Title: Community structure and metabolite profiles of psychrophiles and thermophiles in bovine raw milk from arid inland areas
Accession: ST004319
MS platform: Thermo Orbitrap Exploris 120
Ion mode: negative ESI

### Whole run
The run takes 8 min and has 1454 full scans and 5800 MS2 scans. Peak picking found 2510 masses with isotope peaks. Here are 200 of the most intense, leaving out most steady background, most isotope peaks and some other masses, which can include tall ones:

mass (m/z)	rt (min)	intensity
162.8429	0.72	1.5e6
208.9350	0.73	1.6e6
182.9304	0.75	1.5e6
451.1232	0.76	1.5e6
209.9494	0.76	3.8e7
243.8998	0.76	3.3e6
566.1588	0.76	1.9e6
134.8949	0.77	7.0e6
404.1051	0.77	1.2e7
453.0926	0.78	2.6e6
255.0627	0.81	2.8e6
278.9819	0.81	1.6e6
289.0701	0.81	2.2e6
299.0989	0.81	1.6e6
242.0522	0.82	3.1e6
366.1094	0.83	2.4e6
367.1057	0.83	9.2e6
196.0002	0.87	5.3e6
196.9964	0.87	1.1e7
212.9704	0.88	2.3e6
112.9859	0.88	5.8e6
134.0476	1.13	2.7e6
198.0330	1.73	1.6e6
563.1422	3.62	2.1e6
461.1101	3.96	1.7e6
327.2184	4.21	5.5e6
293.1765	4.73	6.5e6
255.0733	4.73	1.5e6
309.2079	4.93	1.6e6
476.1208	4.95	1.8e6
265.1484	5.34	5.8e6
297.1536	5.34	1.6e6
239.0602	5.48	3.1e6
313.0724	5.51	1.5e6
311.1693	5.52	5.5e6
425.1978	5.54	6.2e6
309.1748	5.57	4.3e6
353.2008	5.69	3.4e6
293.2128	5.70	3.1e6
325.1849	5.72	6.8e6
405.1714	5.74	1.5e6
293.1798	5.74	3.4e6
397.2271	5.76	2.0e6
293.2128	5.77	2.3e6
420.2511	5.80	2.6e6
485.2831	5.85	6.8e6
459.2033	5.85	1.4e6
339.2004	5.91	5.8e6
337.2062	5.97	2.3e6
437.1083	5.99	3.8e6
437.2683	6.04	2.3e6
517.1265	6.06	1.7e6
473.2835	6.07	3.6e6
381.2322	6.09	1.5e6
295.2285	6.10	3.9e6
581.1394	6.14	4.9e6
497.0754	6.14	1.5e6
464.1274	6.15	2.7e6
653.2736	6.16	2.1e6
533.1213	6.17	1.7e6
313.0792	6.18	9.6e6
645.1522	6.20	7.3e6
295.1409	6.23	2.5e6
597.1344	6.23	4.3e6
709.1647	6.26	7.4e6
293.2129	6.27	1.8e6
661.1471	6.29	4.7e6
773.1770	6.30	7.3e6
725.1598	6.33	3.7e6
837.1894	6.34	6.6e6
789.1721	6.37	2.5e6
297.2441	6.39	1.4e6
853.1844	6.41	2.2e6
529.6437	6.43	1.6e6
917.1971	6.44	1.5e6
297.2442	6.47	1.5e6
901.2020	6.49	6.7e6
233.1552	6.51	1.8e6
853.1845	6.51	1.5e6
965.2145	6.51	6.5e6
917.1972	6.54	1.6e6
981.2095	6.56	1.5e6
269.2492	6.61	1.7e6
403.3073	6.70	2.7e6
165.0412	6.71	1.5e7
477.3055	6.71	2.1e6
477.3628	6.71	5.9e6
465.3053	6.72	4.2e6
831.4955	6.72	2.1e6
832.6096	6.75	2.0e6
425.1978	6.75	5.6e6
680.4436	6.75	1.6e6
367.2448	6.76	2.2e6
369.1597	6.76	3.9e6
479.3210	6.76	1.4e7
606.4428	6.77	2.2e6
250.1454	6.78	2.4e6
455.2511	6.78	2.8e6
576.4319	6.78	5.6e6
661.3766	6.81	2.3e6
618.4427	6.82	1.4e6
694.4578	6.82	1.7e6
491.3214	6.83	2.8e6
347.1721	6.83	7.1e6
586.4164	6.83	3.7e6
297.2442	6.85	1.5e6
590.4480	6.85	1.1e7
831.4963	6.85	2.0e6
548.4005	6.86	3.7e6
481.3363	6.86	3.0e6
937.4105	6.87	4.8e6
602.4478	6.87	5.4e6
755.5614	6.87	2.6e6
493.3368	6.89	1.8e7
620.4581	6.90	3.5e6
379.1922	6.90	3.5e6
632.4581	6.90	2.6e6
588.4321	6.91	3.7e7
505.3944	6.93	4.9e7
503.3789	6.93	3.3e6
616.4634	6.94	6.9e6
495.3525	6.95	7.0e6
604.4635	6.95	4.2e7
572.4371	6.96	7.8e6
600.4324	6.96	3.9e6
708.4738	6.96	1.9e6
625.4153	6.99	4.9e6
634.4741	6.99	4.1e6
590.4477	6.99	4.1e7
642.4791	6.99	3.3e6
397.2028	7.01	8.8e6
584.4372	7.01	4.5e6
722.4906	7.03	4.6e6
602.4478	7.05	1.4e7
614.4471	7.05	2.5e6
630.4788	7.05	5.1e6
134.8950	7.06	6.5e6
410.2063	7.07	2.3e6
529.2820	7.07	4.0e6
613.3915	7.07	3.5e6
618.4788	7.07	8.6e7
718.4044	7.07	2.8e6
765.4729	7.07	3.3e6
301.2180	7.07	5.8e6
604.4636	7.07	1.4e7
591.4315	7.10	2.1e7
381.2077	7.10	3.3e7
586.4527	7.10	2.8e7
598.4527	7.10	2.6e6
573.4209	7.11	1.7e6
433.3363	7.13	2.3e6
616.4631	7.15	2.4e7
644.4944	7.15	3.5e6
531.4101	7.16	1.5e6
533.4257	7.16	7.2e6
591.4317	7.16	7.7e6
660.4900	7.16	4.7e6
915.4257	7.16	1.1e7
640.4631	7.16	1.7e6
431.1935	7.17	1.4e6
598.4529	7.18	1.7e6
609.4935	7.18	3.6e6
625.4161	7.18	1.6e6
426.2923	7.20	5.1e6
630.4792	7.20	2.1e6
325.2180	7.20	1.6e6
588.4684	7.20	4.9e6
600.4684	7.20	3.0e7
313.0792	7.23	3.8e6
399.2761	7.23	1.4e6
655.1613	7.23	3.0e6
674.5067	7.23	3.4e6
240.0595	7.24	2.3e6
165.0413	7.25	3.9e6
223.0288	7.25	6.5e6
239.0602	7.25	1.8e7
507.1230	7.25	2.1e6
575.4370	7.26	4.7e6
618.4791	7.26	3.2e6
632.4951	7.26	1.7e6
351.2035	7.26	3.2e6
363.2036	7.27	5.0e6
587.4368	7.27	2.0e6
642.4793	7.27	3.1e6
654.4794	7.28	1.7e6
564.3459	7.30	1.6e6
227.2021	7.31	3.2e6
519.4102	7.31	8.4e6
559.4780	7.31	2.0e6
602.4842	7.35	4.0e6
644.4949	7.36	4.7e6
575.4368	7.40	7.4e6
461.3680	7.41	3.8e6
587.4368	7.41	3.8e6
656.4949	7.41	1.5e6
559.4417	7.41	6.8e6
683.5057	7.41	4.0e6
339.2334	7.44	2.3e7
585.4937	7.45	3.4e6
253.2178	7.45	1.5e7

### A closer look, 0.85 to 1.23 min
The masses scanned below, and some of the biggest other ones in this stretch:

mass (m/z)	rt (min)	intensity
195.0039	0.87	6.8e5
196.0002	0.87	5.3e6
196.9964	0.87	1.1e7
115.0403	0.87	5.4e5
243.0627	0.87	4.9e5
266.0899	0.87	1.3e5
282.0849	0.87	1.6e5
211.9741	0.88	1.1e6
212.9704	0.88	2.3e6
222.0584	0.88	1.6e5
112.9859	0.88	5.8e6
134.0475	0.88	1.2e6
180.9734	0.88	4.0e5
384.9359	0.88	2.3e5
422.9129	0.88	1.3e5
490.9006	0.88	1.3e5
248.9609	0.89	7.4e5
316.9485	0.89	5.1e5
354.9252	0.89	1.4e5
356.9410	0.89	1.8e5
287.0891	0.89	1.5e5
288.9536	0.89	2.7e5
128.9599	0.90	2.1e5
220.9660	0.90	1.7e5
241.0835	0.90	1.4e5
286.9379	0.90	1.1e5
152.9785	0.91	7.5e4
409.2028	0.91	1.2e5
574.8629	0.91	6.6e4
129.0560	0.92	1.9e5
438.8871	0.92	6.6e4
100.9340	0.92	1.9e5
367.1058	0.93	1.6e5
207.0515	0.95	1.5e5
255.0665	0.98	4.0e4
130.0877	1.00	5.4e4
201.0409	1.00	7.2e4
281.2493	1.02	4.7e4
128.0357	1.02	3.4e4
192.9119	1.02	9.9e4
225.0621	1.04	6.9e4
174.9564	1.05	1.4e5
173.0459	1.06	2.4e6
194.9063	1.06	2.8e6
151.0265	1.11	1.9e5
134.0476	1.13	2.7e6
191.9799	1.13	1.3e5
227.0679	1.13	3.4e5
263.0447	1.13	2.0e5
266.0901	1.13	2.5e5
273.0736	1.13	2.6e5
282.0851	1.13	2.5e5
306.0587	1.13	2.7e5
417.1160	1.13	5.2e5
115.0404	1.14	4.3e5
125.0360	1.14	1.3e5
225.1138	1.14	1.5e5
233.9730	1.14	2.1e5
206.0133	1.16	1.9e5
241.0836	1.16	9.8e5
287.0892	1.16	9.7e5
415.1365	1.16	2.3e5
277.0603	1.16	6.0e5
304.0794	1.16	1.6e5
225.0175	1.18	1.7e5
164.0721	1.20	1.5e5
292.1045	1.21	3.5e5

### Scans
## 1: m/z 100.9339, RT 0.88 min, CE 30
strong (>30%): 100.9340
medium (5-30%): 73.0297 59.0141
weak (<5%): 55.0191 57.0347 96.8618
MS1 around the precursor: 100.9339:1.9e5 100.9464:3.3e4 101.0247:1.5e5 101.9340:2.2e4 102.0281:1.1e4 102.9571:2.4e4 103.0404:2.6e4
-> Unassigned.

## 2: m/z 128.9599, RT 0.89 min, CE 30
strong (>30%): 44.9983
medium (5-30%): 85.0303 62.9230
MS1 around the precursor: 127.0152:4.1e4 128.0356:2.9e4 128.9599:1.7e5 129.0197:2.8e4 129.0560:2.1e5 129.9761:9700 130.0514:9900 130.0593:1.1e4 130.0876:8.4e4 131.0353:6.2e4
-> Tentative composition CH3O3S2-. What was isolated is the M+2 isotope of that ion. The spectrum may be mixed.

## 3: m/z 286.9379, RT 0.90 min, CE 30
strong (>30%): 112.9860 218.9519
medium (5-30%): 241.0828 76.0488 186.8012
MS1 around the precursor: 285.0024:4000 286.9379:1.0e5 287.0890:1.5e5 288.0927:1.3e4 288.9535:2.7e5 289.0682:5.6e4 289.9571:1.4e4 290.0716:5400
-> Likely inorganic or metal-containing ion. The spectrum may be mixed.

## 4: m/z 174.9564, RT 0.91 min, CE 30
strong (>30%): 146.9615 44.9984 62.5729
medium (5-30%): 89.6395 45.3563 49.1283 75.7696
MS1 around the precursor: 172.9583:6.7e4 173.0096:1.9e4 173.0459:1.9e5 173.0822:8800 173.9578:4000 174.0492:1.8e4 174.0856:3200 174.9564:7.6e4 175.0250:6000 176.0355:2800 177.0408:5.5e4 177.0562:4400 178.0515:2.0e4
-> Tentative composition CH5O6P2-. A better scan would help confirm this. Some main peaks are unassigned, so the spectrum may be mixed.

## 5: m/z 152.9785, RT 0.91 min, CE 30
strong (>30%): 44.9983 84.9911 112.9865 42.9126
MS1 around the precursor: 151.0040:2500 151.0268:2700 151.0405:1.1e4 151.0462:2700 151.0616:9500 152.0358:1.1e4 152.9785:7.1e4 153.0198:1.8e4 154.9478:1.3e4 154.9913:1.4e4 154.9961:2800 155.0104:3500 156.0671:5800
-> Reads as salt cluster ion (C2HO3F3Na-). A better scan would help confirm this.

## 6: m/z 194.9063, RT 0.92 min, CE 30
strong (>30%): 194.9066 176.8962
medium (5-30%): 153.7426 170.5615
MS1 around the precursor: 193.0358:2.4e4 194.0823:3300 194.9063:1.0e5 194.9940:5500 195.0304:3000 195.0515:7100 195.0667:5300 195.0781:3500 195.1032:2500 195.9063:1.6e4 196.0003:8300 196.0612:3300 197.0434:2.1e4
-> Likely inorganic or metal-containing ion. A better scan would help confirm this.

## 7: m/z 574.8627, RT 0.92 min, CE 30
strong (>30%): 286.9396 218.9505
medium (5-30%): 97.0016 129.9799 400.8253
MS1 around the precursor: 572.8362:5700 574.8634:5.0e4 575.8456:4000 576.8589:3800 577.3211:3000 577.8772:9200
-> Likely inorganic or metal-containing ion.

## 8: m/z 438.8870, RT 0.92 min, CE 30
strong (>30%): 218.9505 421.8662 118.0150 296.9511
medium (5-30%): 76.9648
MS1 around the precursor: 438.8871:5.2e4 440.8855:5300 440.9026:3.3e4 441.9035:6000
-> Likely inorganic or metal-containing ion.

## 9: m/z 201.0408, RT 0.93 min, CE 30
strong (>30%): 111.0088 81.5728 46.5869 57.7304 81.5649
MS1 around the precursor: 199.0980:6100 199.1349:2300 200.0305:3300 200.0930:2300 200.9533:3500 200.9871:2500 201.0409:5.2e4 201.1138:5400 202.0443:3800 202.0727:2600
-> The ion is C8H9O6-. A better scan would help confirm this. Some main peaks are unassigned, so the spectrum may be mixed.

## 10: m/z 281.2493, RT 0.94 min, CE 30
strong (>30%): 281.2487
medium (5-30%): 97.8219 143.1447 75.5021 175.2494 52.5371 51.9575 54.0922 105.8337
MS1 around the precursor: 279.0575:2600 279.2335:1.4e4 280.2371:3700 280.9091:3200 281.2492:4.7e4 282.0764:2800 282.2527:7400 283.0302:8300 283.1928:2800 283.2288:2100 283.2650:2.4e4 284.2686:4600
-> The ion is C18H33O2-. A better scan would help confirm this.

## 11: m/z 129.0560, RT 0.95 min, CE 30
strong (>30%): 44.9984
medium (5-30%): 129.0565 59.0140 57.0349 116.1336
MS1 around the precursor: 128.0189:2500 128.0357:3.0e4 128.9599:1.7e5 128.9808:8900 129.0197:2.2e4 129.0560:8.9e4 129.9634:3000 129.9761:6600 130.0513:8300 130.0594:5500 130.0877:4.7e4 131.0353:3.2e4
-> The ion is C6H9O3-.
Annotated peaks:
44.9984: CHO2- (loss of C5H8O)
57.0349: C3H5O- (loss of C3H4O2)
59.0140: C2H3O2- (loss of C4H6O)
129.0565: C6H9O3- (precursor)

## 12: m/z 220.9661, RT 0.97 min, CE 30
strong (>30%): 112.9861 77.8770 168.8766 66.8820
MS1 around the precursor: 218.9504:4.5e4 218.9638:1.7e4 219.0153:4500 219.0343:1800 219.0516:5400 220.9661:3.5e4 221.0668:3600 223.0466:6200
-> Likely inorganic or metal-containing ion.

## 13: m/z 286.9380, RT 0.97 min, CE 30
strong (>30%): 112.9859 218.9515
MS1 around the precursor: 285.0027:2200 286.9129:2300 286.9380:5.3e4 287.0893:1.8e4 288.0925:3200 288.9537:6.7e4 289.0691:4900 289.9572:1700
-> Likely inorganic or metal-containing ion. A better scan would help confirm this.

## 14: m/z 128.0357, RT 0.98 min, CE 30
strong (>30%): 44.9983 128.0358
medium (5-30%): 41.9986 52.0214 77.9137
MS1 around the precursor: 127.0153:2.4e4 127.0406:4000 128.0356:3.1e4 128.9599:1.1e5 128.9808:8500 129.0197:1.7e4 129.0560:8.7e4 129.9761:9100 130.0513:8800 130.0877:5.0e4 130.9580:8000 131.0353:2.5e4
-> Likely formula C5H7NO3 ([M-H]-, ion C5H6NO3-).
Chance of each structure for C5H7NO3 [M-H]-:
Pyroglutamic acid, O=C1CCC(C(=O)O)N1 0.36
2-cyano-3-methoxypropanoic acid, COCC(C#N)C(=O)O 0.05
3-cyano-3-methoxypropanoic acid, COC(C#N)CC(=O)O 0.03
something else 0.56
Annotated peaks:
41.9986: CNO- (loss of C4H6O2)
44.9983: CHO2- (loss of C4H5NO)
128.0358: C5H6NO3- (precursor)

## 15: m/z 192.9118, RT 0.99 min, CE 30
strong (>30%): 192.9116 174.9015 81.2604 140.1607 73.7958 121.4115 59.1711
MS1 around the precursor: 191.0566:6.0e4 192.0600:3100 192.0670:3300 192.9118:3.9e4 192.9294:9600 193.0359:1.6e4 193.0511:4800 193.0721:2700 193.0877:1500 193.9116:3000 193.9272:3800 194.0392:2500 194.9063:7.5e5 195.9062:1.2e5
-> Likely inorganic or metal-containing ion. A better scan would help confirm this.

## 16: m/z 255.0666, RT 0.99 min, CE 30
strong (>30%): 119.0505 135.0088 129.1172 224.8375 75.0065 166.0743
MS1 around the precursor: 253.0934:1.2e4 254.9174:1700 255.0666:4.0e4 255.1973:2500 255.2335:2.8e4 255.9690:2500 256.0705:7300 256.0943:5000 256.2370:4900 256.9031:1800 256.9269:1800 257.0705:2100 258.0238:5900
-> The ion is C15H11O4-.

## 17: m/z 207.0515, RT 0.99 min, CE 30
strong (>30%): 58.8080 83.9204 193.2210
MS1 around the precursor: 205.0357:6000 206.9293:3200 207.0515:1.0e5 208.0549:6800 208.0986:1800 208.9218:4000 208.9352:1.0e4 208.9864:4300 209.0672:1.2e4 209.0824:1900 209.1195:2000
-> The ion is C7H11O7-. A better scan would help confirm this. Some main peaks are unassigned, so the spectrum may be mixed.

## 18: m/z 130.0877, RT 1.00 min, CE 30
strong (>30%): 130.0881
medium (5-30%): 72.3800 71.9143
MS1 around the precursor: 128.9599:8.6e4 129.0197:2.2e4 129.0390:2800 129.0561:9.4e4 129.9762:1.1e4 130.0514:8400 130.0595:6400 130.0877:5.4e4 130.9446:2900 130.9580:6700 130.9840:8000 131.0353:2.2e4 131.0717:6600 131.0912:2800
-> The ion is C6H12NO2-. A better scan would help confirm this.

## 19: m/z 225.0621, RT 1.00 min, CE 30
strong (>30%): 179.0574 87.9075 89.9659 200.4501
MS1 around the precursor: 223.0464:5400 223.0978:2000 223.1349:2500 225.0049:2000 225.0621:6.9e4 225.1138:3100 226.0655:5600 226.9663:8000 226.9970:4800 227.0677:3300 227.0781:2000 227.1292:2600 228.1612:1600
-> The ion is C7H13O8-. Some main peaks are unassigned, so the spectrum may be mixed.

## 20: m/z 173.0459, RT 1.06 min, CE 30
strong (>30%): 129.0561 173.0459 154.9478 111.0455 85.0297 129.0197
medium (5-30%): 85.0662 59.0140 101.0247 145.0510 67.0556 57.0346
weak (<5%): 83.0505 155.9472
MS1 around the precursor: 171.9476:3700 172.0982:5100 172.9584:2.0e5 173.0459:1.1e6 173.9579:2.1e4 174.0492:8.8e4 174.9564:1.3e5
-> Likely formula C7H10O5 ([M-H]-, ion C7H9O5-).
Chance of each structure for C7H10O5 [M-H]-:
2-Oxoheptanedioic acid, O=C(O)CCCCC(=O)C(=O)O 0.30
C=C(C(=O)O)C(O)CCC(=O)O (in silico) 0.05
2-(2-oxoethyl)pentanedioic acid, O=CCC(CCC(=O)O)C(=O)O 0.04
O=C(O)CCC1OC(=O)CC1O (in silico) 0.03
something else 0.58
Annotated peaks:
57.0346: C3H5O-
59.0140: C2H3O2-
67.0556: C5H7-
83.0505: C5H7O- (loss of C2H2O4)
85.0297: C4H5O2- (loss of C3H4O3)
85.0662: C5H9O- (loss of C2O4)
101.0247: C4H5O3- (loss of C3H4O2)
111.0455: C6H7O2- (loss of CH2O3)
129.0197: C5H5O4- (loss of C2H4O)
129.0561: C6H9O3- (loss of CO2)
145.0510: C6H9O4- (loss of CO)
173.0459: C7H9O5- (precursor)

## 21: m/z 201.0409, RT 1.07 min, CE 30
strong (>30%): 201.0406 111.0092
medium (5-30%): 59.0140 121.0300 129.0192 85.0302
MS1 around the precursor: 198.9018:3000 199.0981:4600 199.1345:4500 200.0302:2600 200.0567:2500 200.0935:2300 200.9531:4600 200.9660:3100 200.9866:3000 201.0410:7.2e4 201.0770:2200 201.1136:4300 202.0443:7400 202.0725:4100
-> The ion is C8H9O6-.
Chance of each structure for C8H10O6 [M-H]-:
3-ethoxycarbonylpent-2-enedioic acid, CCOC(=O)C(=CC(=O)O)CC(=O)O 0.17
something else 0.83
Annotated peaks:
59.0140: C2H3O2-
85.0302: C4H5O2-
111.0092: C5H3O3- (loss of C3H6O3)
121.0300: C7H5O2- (loss of CH4O4)
129.0192: C5H5O4- (loss of C3H4O2)
201.0406: C8H9O6- (precursor)

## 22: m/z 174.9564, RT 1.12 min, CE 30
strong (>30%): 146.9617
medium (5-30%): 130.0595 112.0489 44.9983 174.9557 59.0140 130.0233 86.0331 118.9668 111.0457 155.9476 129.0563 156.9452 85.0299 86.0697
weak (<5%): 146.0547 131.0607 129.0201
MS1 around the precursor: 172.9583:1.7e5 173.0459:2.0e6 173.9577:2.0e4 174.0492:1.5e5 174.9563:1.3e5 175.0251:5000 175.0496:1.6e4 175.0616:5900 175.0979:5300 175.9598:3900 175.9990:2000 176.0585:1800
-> The ion is CH3O8S-. May be an in-source fragment.
Annotated peaks:
44.9983: CHO2-
156.9452: CHO7S- (loss of H2O)
174.9557: CH3O8S- (precursor)

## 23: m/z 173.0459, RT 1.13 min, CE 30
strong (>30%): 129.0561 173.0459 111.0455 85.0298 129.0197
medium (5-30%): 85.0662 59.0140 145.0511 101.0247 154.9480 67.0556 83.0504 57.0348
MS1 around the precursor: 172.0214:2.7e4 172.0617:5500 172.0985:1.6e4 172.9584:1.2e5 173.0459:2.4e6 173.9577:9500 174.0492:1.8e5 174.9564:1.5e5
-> The ion is C7H9O5-.
Annotated peaks:
57.0348: C3H5O-
59.0140: C2H3O2-
67.0556: C5H7-
83.0504: C5H7O- (loss of C2H2O4)
85.0298: C4H5O2- (loss of C3H4O3)
85.0662: C5H9O- (loss of C2O4)
101.0247: C4H5O3- (loss of C3H4O2)
111.0455: C6H7O2- (loss of CH2O3)
129.0197: C5H5O4- (loss of C2H4O)
129.0561: C6H9O3- (loss of CO2)
145.0511: C6H9O4- (loss of CO)
173.0459: C7H9O5- (precursor)

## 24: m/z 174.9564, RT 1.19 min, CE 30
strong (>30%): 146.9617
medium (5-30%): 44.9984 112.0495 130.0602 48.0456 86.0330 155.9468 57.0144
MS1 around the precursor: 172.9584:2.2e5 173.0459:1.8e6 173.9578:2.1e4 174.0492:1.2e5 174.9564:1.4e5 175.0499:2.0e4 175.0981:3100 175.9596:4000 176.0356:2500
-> The ion is CH3O8S-. May be an in-source fragment.
Annotated peaks:
44.9984: CHO2-

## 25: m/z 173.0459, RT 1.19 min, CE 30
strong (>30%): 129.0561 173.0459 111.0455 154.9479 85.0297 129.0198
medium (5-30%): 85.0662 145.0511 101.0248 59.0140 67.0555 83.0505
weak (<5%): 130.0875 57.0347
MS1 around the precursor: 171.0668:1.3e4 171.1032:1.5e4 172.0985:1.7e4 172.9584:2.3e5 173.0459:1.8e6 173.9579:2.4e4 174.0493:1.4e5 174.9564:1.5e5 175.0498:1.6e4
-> Likely formula C7H10O5 ([M-H]-, ion C7H9O5-).
Chance of each structure for C7H10O5 [M-H]-:
2-Oxoheptanedioic acid, O=C(O)CCCCC(=O)C(=O)O 0.30
C=C(C(=O)O)C(O)CCC(=O)O (in silico) 0.05
2-(2-oxoethyl)pentanedioic acid, O=CCC(CCC(=O)O)C(=O)O 0.04
O=C(O)CCC1OC(=O)CC1O (in silico) 0.03
something else 0.58
Annotated peaks:
59.0140: C2H3O2-
67.0555: C5H7-
83.0505: C5H7O- (loss of C2H2O4)
85.0297: C4H5O2- (loss of C3H4O3)
85.0662: C5H9O- (loss of C2O4)
101.0248: C4H5O3- (loss of C3H4O2)
111.0455: C6H7O2- (loss of CH2O3)
129.0198: C5H5O4- (loss of C2H4O)
129.0561: C6H9O3- (loss of CO2)
145.0511: C6H9O4- (loss of CO)
173.0459: C7H9O5- (precursor)

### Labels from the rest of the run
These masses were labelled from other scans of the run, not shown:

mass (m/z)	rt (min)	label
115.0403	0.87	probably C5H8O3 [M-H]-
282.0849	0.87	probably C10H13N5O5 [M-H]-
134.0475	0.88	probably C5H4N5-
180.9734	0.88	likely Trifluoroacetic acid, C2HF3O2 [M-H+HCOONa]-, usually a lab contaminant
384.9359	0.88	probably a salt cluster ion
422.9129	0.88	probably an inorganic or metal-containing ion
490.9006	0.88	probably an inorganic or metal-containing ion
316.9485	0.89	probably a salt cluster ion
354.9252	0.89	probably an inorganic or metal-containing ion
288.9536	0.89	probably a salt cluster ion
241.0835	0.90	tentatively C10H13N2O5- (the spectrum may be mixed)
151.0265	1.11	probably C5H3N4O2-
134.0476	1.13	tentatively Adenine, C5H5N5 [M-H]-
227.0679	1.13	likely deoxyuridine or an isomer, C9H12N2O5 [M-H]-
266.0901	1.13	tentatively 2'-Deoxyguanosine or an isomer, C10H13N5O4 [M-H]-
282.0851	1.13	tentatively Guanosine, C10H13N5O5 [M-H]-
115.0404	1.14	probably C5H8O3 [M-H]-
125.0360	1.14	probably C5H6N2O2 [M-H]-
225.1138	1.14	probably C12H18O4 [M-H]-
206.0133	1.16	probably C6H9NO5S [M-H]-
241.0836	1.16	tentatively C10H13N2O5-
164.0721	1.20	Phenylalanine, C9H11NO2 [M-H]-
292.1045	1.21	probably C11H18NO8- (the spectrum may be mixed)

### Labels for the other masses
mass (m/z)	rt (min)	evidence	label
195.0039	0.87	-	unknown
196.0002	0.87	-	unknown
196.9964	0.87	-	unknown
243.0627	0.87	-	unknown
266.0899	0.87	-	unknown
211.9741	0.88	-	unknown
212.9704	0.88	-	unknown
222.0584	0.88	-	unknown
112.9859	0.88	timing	probably [M-H]- of the molecule that gives 180.9734 (likely Trifluoroacetic acid), usually a lab contaminant
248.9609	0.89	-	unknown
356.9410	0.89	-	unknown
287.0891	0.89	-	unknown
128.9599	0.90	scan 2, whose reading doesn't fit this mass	unknown
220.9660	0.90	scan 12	probably an inorganic or metal-containing ion
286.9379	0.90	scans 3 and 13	probably an inorganic or metal-containing ion
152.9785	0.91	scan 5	probably a salt cluster ion
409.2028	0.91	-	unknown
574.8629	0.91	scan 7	probably an inorganic or metal-containing ion
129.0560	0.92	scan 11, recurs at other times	C6H9O3- (perhaps background, or a peak's tail)
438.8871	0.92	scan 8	probably an inorganic or metal-containing ion
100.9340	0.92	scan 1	unknown
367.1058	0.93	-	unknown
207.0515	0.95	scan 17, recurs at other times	probably C7H11O7- (the spectrum may be mixed) (perhaps background, or a peak's tail)
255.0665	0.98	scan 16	probably C15H11O4-
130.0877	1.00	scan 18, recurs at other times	probably C6H12NO2- (perhaps background, or a peak's tail)
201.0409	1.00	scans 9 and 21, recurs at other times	probably C8H9O6- (the spectrum may be mixed) (perhaps background, or a peak's tail)
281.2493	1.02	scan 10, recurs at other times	probably C18H33O2- (perhaps background, or a peak's tail)
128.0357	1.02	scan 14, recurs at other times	probably C5H7NO3 [M-H]- (perhaps background, or a peak's tail)
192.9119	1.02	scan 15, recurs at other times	probably an inorganic or metal-containing ion (perhaps background, or a peak's tail)
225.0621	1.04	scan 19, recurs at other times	probably C7H13O8- (the spectrum may be mixed) (perhaps background, or a peak's tail)
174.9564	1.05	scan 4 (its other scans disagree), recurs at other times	tentatively CH5O6P2- (the spectrum may be mixed) (perhaps background, or a peak's tail)
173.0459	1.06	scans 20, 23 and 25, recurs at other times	probably C7H10O5 [M-H]- (perhaps background, or a peak's tail)
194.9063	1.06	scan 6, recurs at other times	probably an inorganic or metal-containing ion (perhaps background, or a peak's tail)
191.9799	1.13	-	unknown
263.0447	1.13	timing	probably [M+Cl]- of the molecule that gives 227.0679 (likely deoxyuridine or an isomer)
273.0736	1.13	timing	probably [M+HCOO]- of the molecule that gives 227.0679 (likely deoxyuridine or an isomer)
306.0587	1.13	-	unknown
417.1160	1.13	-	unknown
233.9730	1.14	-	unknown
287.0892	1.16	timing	probably [M+HCOO]- of the molecule that gives 241.0836 (tentatively C10H14N2O5)
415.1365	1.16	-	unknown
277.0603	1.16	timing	probably [M+Cl]- of the molecule that gives 241.0836 (tentatively C10H14N2O5)
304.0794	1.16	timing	probably [M+NO3]- of the molecule that gives 241.0836 (tentatively C10H14N2O5)
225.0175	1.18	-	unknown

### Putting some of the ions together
- At 0.88 min, 2 masses probably come from one molecule, likely Trifluoroacetic acid (C2HF3O2), usually a lab contaminant: 180.9734 [M-H+HCOONa]- and 112.9859 [M-H]-.
- At 1.13 min, 3 masses probably come from one molecule, likely deoxyuridine or an isomer (C9H12N2O5): 227.0679 [M-H]-, 273.0736 [M+HCOO]- and 263.0447 [M+Cl]-.
- At 1.16 min, 4 masses probably come from one molecule, C10H14N2O5: 241.0836 [M-H]-, 287.0892 [M+HCOO]-, 277.0603 [M+Cl]- and 304.0794 [M+NO3]-.